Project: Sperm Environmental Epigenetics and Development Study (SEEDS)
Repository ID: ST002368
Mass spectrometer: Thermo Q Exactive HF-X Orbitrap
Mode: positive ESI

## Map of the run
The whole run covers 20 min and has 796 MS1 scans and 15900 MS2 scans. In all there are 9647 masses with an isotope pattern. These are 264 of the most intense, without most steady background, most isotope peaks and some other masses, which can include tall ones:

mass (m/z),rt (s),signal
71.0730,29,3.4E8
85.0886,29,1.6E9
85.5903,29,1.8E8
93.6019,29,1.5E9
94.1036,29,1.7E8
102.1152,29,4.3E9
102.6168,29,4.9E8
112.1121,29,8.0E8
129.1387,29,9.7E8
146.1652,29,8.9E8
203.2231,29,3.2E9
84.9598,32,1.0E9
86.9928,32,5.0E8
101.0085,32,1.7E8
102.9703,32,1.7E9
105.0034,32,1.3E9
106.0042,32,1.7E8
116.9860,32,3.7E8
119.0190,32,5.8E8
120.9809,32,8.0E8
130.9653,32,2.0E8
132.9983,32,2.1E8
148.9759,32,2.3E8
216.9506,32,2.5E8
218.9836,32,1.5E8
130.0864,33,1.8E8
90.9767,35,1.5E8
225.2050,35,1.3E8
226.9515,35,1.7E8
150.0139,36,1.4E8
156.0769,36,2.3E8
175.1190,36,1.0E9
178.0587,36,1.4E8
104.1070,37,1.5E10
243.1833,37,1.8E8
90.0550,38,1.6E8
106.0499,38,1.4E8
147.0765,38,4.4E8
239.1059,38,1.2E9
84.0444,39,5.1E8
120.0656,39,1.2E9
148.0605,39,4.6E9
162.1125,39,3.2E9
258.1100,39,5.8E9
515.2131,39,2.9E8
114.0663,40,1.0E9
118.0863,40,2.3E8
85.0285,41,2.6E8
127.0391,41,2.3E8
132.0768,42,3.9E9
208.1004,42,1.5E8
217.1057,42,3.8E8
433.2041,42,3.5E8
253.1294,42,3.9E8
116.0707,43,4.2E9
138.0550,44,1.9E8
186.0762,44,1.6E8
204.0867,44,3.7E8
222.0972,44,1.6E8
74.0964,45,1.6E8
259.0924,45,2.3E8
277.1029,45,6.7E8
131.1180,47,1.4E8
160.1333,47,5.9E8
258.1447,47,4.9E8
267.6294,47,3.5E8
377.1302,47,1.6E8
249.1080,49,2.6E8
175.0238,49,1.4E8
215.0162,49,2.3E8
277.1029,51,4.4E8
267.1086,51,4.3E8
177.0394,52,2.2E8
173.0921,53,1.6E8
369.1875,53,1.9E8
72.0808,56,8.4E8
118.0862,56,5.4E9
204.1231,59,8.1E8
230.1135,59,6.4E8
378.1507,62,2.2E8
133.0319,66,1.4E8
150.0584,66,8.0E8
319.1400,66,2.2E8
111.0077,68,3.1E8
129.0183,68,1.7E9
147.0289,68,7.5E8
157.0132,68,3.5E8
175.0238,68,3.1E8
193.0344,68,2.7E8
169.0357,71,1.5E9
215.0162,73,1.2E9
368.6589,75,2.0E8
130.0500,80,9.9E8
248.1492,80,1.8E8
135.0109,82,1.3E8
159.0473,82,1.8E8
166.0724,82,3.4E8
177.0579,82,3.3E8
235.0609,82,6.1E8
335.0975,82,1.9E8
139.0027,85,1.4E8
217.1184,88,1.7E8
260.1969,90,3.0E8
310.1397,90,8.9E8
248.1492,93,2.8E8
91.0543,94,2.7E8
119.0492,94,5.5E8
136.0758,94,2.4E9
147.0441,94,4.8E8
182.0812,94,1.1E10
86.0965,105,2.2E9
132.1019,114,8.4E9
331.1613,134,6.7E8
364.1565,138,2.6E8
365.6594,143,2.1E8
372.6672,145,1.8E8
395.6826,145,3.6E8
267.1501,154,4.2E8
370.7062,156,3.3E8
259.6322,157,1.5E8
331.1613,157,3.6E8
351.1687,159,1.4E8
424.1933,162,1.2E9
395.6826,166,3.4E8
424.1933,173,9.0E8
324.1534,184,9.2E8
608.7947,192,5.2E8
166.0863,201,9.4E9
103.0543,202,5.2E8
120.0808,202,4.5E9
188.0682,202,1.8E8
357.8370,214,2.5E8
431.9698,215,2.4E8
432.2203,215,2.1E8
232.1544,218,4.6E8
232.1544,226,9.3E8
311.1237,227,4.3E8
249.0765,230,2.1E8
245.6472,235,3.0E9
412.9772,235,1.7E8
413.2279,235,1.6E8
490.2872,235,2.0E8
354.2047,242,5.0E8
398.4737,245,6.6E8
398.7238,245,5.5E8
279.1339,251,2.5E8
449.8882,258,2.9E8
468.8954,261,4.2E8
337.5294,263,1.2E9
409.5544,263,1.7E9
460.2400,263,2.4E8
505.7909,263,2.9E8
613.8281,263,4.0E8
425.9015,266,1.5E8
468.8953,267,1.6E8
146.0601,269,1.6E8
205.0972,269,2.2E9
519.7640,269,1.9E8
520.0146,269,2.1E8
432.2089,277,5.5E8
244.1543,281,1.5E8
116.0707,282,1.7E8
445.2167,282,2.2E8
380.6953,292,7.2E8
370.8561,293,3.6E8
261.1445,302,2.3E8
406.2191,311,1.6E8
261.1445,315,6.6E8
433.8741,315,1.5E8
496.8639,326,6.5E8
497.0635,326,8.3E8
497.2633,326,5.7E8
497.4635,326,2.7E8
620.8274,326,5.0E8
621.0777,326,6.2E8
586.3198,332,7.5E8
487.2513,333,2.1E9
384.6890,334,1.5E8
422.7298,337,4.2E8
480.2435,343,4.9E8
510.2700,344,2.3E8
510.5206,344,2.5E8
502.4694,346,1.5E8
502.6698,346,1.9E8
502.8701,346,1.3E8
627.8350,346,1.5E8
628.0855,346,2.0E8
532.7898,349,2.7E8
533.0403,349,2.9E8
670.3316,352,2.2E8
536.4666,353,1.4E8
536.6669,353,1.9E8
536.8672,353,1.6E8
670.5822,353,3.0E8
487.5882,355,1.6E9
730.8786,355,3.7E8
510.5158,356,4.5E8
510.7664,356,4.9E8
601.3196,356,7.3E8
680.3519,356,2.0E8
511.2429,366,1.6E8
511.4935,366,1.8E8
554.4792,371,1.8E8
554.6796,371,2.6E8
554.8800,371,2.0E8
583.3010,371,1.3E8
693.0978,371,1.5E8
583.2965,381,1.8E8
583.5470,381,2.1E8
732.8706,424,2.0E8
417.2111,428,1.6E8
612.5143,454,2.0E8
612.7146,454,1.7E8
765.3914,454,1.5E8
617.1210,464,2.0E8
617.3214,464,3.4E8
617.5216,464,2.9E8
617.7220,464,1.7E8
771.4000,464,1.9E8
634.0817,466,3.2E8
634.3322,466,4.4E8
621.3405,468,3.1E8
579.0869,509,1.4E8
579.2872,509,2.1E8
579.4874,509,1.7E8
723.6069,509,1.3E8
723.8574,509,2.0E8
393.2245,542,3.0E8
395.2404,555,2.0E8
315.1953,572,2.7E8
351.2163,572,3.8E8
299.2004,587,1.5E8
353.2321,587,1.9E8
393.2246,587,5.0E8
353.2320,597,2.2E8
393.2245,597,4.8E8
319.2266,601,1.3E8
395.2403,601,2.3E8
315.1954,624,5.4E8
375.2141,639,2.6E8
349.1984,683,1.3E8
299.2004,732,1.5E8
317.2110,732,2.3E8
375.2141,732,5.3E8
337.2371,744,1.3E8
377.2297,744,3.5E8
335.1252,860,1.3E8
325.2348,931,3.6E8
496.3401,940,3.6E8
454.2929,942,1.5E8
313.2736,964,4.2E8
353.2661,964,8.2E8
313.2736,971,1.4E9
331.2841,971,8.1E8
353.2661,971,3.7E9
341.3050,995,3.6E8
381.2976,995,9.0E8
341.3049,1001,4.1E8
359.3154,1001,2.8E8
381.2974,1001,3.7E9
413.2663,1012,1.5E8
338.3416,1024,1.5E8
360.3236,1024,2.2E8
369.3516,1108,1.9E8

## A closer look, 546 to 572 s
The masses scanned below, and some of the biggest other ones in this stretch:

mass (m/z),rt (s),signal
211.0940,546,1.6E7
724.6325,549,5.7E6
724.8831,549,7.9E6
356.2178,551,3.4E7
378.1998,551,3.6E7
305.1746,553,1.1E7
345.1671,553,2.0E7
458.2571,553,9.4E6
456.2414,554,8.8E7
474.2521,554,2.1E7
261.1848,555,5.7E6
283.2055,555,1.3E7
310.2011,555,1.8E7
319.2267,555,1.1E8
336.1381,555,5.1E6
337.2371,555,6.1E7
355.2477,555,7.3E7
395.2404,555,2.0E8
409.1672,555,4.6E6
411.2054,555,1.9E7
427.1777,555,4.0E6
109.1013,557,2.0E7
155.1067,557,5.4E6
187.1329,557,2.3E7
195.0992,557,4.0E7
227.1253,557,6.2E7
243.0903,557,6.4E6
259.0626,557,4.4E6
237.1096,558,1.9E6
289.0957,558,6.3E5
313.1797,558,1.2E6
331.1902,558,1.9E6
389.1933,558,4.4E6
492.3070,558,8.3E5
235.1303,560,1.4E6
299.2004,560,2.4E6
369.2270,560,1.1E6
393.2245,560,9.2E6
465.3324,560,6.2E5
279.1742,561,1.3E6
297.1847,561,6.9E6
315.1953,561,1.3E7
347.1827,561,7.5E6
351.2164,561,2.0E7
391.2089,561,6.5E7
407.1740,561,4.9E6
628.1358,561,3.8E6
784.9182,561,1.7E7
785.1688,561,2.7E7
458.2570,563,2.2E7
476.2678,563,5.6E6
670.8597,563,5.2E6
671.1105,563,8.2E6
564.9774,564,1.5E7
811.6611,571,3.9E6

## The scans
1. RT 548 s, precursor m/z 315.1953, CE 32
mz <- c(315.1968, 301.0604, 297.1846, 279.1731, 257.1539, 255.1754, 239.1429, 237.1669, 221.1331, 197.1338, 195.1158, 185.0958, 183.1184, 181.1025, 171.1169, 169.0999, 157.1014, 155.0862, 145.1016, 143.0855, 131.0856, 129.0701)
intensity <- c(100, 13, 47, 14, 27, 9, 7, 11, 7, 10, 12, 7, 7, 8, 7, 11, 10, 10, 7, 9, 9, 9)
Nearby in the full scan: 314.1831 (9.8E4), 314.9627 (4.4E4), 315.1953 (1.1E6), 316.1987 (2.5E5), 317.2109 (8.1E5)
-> Ion formula C20H27O3+; adduct and structure open.

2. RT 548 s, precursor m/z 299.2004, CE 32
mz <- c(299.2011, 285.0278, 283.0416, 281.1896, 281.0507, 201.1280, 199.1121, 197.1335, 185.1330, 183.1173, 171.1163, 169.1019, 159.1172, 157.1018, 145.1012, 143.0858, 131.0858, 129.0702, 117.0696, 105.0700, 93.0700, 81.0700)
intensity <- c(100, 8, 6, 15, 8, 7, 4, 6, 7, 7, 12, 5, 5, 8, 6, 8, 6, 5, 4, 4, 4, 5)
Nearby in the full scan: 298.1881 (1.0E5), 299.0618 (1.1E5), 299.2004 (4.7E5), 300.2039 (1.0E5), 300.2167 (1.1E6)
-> Ion formula C20H27O2+; adduct and structure open.
Ranked candidates for C20H30O4 [M+H-2H2O]+: 12% Prostaglandin J2, CCCCCC(O)C=CC1C(=O)C=CC1CC=CCCCC(=O)O; 88% none of these

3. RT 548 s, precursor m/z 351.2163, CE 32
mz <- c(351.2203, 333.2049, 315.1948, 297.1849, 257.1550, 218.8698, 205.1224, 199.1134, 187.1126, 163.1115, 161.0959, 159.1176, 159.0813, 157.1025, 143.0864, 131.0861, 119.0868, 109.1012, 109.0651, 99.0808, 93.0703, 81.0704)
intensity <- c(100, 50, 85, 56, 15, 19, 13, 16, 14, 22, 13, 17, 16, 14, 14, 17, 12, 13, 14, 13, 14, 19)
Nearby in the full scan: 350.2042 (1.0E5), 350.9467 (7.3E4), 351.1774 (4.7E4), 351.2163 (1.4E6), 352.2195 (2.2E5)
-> Mass differences fit H2O to 333.2049, 2 H2O to 315.1948, 3 H2O to 297.1849. By mass alone: 159.1176 C12H15+, 131.0861 C10H11+, 109.0651 C7H9O+, 93.0703 C7H9+, 81.0704 C6H9+.

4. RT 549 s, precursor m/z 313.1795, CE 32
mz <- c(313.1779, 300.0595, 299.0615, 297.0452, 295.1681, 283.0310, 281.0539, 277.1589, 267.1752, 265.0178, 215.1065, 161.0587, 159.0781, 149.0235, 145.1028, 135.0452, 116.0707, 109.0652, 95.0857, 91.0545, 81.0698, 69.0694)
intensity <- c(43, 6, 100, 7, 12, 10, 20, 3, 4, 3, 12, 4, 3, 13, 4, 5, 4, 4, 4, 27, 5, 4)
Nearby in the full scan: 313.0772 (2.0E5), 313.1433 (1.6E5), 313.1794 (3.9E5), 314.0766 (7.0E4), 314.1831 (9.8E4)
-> By mass alone: 91.0545 C7H7+. The spectrum may be mixed.

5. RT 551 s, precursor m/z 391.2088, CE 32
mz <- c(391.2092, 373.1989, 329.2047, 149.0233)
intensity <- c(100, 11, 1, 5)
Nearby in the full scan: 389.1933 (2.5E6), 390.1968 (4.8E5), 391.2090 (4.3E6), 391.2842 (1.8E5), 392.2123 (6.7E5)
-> Ion formula C20H32NaO6+; adduct and structure open.

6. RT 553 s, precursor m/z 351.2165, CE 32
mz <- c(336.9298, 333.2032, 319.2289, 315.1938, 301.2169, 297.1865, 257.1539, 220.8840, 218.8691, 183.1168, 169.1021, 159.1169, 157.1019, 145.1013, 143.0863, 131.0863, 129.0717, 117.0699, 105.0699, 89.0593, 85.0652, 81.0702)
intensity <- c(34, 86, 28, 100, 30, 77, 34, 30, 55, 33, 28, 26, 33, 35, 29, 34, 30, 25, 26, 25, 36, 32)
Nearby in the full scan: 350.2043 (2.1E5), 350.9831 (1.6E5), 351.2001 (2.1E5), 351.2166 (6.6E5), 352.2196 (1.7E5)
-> Ion C20H31O5+, likely [M+H]+ of C20H30O5; structure open.

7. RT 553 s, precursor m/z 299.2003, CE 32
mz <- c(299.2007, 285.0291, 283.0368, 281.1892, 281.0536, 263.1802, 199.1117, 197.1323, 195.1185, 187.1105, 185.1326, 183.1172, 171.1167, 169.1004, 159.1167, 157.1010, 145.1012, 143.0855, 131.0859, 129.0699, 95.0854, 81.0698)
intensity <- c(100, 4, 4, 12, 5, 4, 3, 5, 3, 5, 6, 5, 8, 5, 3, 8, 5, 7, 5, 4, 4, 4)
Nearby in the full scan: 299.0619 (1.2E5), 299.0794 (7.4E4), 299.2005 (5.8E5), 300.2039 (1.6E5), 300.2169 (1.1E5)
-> Ion formula C20H27O2+; adduct and structure open.
Ranked candidates for C20H30O4 [M+H-2H2O]+: 12% Prostaglandin J2, CCCCCC(O)C=CC1C(=O)C=CC1CC=CCCCC(=O)O; 88% none of these

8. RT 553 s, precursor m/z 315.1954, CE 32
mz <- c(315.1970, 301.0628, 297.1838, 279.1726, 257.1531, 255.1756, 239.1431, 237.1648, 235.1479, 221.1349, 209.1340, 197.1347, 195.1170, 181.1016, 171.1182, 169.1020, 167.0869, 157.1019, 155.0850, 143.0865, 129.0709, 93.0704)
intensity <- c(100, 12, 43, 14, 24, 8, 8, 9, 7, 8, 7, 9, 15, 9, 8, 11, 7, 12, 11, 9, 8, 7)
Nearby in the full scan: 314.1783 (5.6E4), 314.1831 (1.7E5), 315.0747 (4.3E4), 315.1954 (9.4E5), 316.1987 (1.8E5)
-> Appears at about the same time as scan 6, and the two masses fit one molecule, C20H30O5, as [M+H]+ there and [M+H-2H2O]+ here. The ion is then C20H27O3+.

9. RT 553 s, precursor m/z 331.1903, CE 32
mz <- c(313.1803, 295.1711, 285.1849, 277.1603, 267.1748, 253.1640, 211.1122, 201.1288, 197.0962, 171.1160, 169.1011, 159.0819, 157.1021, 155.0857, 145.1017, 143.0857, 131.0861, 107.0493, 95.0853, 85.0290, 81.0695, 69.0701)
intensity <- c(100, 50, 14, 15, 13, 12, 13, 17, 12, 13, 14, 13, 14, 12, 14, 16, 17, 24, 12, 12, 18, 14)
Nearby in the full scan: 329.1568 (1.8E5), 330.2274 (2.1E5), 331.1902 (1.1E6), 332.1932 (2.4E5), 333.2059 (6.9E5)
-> Ion formula C20H27O4+; adduct and structure open.

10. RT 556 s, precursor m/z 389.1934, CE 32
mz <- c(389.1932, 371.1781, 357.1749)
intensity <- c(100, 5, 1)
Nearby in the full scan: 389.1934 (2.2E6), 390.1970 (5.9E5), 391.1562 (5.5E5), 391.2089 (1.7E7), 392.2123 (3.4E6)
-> Ion formula C20H30NaO6+; adduct and structure open. This scan alone may not settle the call.

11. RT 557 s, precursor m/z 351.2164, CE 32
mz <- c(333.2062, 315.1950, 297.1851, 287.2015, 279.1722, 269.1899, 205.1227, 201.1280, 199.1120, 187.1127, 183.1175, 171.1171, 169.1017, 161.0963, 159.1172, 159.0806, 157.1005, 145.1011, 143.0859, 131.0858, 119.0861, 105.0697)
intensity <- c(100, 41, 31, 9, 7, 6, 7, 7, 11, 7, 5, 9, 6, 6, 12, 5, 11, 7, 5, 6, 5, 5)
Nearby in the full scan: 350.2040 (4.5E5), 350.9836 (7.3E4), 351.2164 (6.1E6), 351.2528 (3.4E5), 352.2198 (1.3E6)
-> Ion C20H31O5+, likely [M+H]+ of C20H30O5; structure open.

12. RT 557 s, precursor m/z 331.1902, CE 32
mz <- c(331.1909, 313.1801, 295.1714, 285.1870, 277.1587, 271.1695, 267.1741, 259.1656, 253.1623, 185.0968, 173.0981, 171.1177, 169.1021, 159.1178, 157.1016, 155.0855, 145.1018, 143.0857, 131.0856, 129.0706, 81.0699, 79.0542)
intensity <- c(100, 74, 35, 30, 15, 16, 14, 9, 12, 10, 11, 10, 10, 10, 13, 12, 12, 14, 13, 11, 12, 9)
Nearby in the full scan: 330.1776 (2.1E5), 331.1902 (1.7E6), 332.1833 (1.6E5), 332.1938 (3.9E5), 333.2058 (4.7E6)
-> Ion formula C20H27O4+; adduct and structure open.

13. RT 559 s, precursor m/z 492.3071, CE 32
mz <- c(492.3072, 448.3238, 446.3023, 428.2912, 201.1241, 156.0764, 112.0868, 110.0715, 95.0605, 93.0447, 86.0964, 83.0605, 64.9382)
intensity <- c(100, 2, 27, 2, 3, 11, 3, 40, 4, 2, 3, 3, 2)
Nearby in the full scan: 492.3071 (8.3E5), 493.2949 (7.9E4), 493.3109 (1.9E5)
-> Mass differences fit CH2O2 to 446.3023. Ion C26H42N3O6+, likely [M+H]+ of C26H41N3O6; structure open. Likely class: Carboxylic acids and derivatives.
Ranked candidates for C26H41N3O6 [M+H]+: 13% CCCCCC(O)C=CC1C(O)CC(=O)C1CCCCCCC(=O)NC(Cc1cnc[nH]1)C(=O)O (in silico); 3% CCCCCC(O)C=CC1C2CC(OO2)C1CCCCCCC(=O)NC(Cc1cnc[nH]1)C(=O)O (in silico); 84% none of these

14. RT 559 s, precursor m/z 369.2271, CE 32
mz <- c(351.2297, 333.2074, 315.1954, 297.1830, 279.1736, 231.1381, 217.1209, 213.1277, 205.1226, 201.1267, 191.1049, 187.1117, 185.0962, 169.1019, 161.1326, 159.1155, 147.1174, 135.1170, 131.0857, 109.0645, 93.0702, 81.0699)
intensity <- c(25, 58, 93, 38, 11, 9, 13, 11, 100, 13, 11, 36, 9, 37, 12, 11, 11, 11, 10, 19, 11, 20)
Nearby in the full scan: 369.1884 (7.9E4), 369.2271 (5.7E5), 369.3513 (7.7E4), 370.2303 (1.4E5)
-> Mass differences fit 3 H2O to 315.1954. Ion C20H33O6+, likely [M+H]+ of C20H32O6; structure open.

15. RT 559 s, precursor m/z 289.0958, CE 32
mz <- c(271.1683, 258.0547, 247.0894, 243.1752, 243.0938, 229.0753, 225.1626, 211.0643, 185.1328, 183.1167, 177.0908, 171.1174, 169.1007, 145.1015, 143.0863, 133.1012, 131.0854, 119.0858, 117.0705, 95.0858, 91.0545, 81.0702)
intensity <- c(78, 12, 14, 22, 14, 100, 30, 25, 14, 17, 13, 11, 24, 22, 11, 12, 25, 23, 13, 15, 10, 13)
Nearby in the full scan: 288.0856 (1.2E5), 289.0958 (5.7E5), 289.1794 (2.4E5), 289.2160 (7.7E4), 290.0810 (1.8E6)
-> Mass differences fit CH5N to 258.0547, C2H4O2 to 229.0753. By mass alone: 169.1007 C13H13+, 131.0854 C10H11+, 119.0858 C9H11+, 95.0858 C7H11+, 81.0702 C6H9+.

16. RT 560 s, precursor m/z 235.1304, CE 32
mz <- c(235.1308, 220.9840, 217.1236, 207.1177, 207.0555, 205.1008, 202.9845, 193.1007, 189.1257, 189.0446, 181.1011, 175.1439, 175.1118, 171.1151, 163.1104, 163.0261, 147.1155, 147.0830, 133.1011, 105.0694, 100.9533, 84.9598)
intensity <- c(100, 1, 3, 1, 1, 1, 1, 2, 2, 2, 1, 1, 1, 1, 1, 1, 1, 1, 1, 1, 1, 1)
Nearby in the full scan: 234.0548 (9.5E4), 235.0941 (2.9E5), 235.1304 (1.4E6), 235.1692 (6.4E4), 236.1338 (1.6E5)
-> Mass differences fit CH2O2 to 189.1257, CH2O2 + H2O to 171.1151. Best ion formula, uncertain: C12H20NaO3+. This scan alone may not settle the call.

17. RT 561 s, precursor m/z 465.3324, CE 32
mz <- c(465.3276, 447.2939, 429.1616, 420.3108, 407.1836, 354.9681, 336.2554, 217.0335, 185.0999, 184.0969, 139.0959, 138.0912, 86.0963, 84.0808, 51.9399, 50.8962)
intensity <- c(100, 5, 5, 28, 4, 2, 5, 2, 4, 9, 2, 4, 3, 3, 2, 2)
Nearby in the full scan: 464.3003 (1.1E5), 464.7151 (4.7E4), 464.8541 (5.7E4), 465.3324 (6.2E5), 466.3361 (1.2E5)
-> Mass differences fit CH3NO to 420.3108. By mass alone: 138.0912 C8H12NO+, 86.0963 C5H12N+, 84.0808 C5H10N+. Formula candidates: C26H45N2O5+ 0.43.

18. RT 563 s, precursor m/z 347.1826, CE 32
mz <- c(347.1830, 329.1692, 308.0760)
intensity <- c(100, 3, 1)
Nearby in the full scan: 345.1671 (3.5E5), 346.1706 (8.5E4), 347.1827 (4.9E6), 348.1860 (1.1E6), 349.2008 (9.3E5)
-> Best ion formula, uncertain: C18H28NaO5+. This scan alone may not settle the call.

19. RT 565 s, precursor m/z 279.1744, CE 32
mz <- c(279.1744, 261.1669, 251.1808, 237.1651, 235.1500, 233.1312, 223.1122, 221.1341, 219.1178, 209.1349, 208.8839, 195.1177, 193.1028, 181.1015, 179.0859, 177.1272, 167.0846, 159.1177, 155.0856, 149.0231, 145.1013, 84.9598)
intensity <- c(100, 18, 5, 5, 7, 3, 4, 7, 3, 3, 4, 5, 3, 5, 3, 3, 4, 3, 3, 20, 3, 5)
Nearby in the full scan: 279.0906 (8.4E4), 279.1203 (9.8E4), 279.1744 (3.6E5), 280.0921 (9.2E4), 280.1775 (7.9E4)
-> Comes out with scan 14, which has this ion among its fragments, so it may be a piece formed before the scan. Going by this scan only: Best ion formula, uncertain: C20H23O+. The spectrum may be mixed.

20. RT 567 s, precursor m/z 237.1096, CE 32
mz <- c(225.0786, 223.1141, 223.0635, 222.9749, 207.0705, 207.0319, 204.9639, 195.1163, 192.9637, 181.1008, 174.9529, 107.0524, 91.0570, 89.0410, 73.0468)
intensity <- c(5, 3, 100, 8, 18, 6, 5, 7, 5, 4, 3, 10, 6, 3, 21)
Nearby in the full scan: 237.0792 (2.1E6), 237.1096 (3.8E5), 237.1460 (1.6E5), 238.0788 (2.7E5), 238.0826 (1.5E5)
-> Reads as siloxane background ion. The spectrum may be mixed.

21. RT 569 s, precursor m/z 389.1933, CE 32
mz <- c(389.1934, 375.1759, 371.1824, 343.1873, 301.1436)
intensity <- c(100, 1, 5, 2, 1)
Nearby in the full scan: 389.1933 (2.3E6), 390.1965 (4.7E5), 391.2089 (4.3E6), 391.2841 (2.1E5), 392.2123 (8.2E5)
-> Mass differences fit H2O to 371.1824, CH2O2 to 343.1873. Ion C20H30NaO6+, likely [M+Na]+ of C20H30O6; structure open.
Ranked candidates for C20H30O6 [M+Na]+: 13% CC(C)C(=O)C1=C(O)C2(O)C(CC3C(C)(C)C(C(C)(C)O)CC32O)C1=O; 87% none of these

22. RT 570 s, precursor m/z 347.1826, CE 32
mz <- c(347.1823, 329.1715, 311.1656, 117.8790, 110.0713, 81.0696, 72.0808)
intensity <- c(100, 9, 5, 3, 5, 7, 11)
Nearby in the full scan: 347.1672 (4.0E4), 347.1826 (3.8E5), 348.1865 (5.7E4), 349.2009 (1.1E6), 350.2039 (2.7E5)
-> Mass differences fit H2O to 329.1715. Best ion formula, uncertain: C18H28NaO5+. This scan alone may not settle the call.
Ranked candidates for C18H28O5 [M+Na]+: 12% CCC1C(=O)CC(O)C1C=CC(O)CC=CCCCCC(=O)O; 4% CCC1C(O)CC(=O)C1C=CC(O)CC=CCCCCC(=O)O; 3% CCC=CCC1C(O)CC(=O)C1C=CC(O)CCCCC(=O)O; 81% none of these

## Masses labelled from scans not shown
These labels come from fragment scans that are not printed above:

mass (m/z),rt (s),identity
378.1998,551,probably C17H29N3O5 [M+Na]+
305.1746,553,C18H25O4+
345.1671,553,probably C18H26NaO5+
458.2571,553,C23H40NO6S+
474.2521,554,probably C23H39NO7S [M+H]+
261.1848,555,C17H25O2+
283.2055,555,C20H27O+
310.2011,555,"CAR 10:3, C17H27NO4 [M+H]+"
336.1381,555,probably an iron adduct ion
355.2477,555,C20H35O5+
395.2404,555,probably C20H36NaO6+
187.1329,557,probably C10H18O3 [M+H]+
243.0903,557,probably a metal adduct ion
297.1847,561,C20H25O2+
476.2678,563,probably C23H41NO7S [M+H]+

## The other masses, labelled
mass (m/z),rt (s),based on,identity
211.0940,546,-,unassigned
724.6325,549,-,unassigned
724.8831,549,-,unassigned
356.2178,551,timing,probably [M+H]+ of the molecule that gives 378.1998 (C17H29N3O5)
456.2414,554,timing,probably [M+H-H2O]+ of the molecule that gives 474.2521 (C23H39NO7S)
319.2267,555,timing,probably [M+H-2H2O]+ of the molecule that gives 355.2477 (C20H34O5)
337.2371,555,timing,probably [M+H-H2O]+ of the molecule that gives 355.2477 (C20H34O5)
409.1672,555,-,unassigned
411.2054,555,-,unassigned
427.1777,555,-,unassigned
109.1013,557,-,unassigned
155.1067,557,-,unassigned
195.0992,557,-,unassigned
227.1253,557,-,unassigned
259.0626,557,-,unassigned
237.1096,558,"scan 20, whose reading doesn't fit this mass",unassigned
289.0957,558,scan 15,unassigned
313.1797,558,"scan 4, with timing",probably an in-source fragment of the molecule that gives 331.1902 (C20H27O4+)
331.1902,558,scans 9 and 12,C20H27O4+
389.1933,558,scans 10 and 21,probably C20H30O6 [M+Na]+
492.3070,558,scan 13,probably C26H41N3O6 [M+H]+
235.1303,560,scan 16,tentatively C12H20NaO3+
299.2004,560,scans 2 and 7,C20H27O2+
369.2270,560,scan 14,probably C20H32O6 [M+H]+
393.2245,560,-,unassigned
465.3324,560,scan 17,unassigned
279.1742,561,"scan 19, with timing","C20H23O+, probably an in-source fragment of the molecule that gives 369.2270 (C20H32O6)"
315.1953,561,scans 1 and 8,C20H27O3+
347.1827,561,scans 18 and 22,tentatively C18H28NaO5+
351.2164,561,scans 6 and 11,probably C20H30O5 [M+H]+
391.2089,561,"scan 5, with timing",probably [M+Na]+ of the molecule that gives 369.2270 (C20H32O6)
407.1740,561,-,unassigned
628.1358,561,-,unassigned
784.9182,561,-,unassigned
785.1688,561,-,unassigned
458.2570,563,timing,probably [M+H-H2O]+ of the molecule that gives 476.2678 (C23H41NO7S)
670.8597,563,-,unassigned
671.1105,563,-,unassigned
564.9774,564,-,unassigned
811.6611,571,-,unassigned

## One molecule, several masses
- At 551 s, 2 masses probably come from one molecule, C17H29N3O5: 378.1998 [M+Na]+ and 356.2178 [M+H]+.
- At 554 s, 2 masses probably come from one molecule, C23H39NO7S: 474.2521 [M+H]+ and 456.2414 [M+H-H2O]+.
- At 555 s, 3 masses probably come from one molecule, C20H34O5: 355.2477 [M+H]+, 337.2371 [M+H-H2O]+ and 319.2267 [M+H-2H2O]+.
- At 560 s, 3 masses probably come from one molecule, C20H32O6: 369.2270 [M+H]+, 391.2089 [M+Na]+ and 279.1742 fragment.
- At 563 s, 2 masses probably come from one molecule, C23H41NO7S: 476.2678 [M+H]+ and 458.2570 [M+H-H2O]+.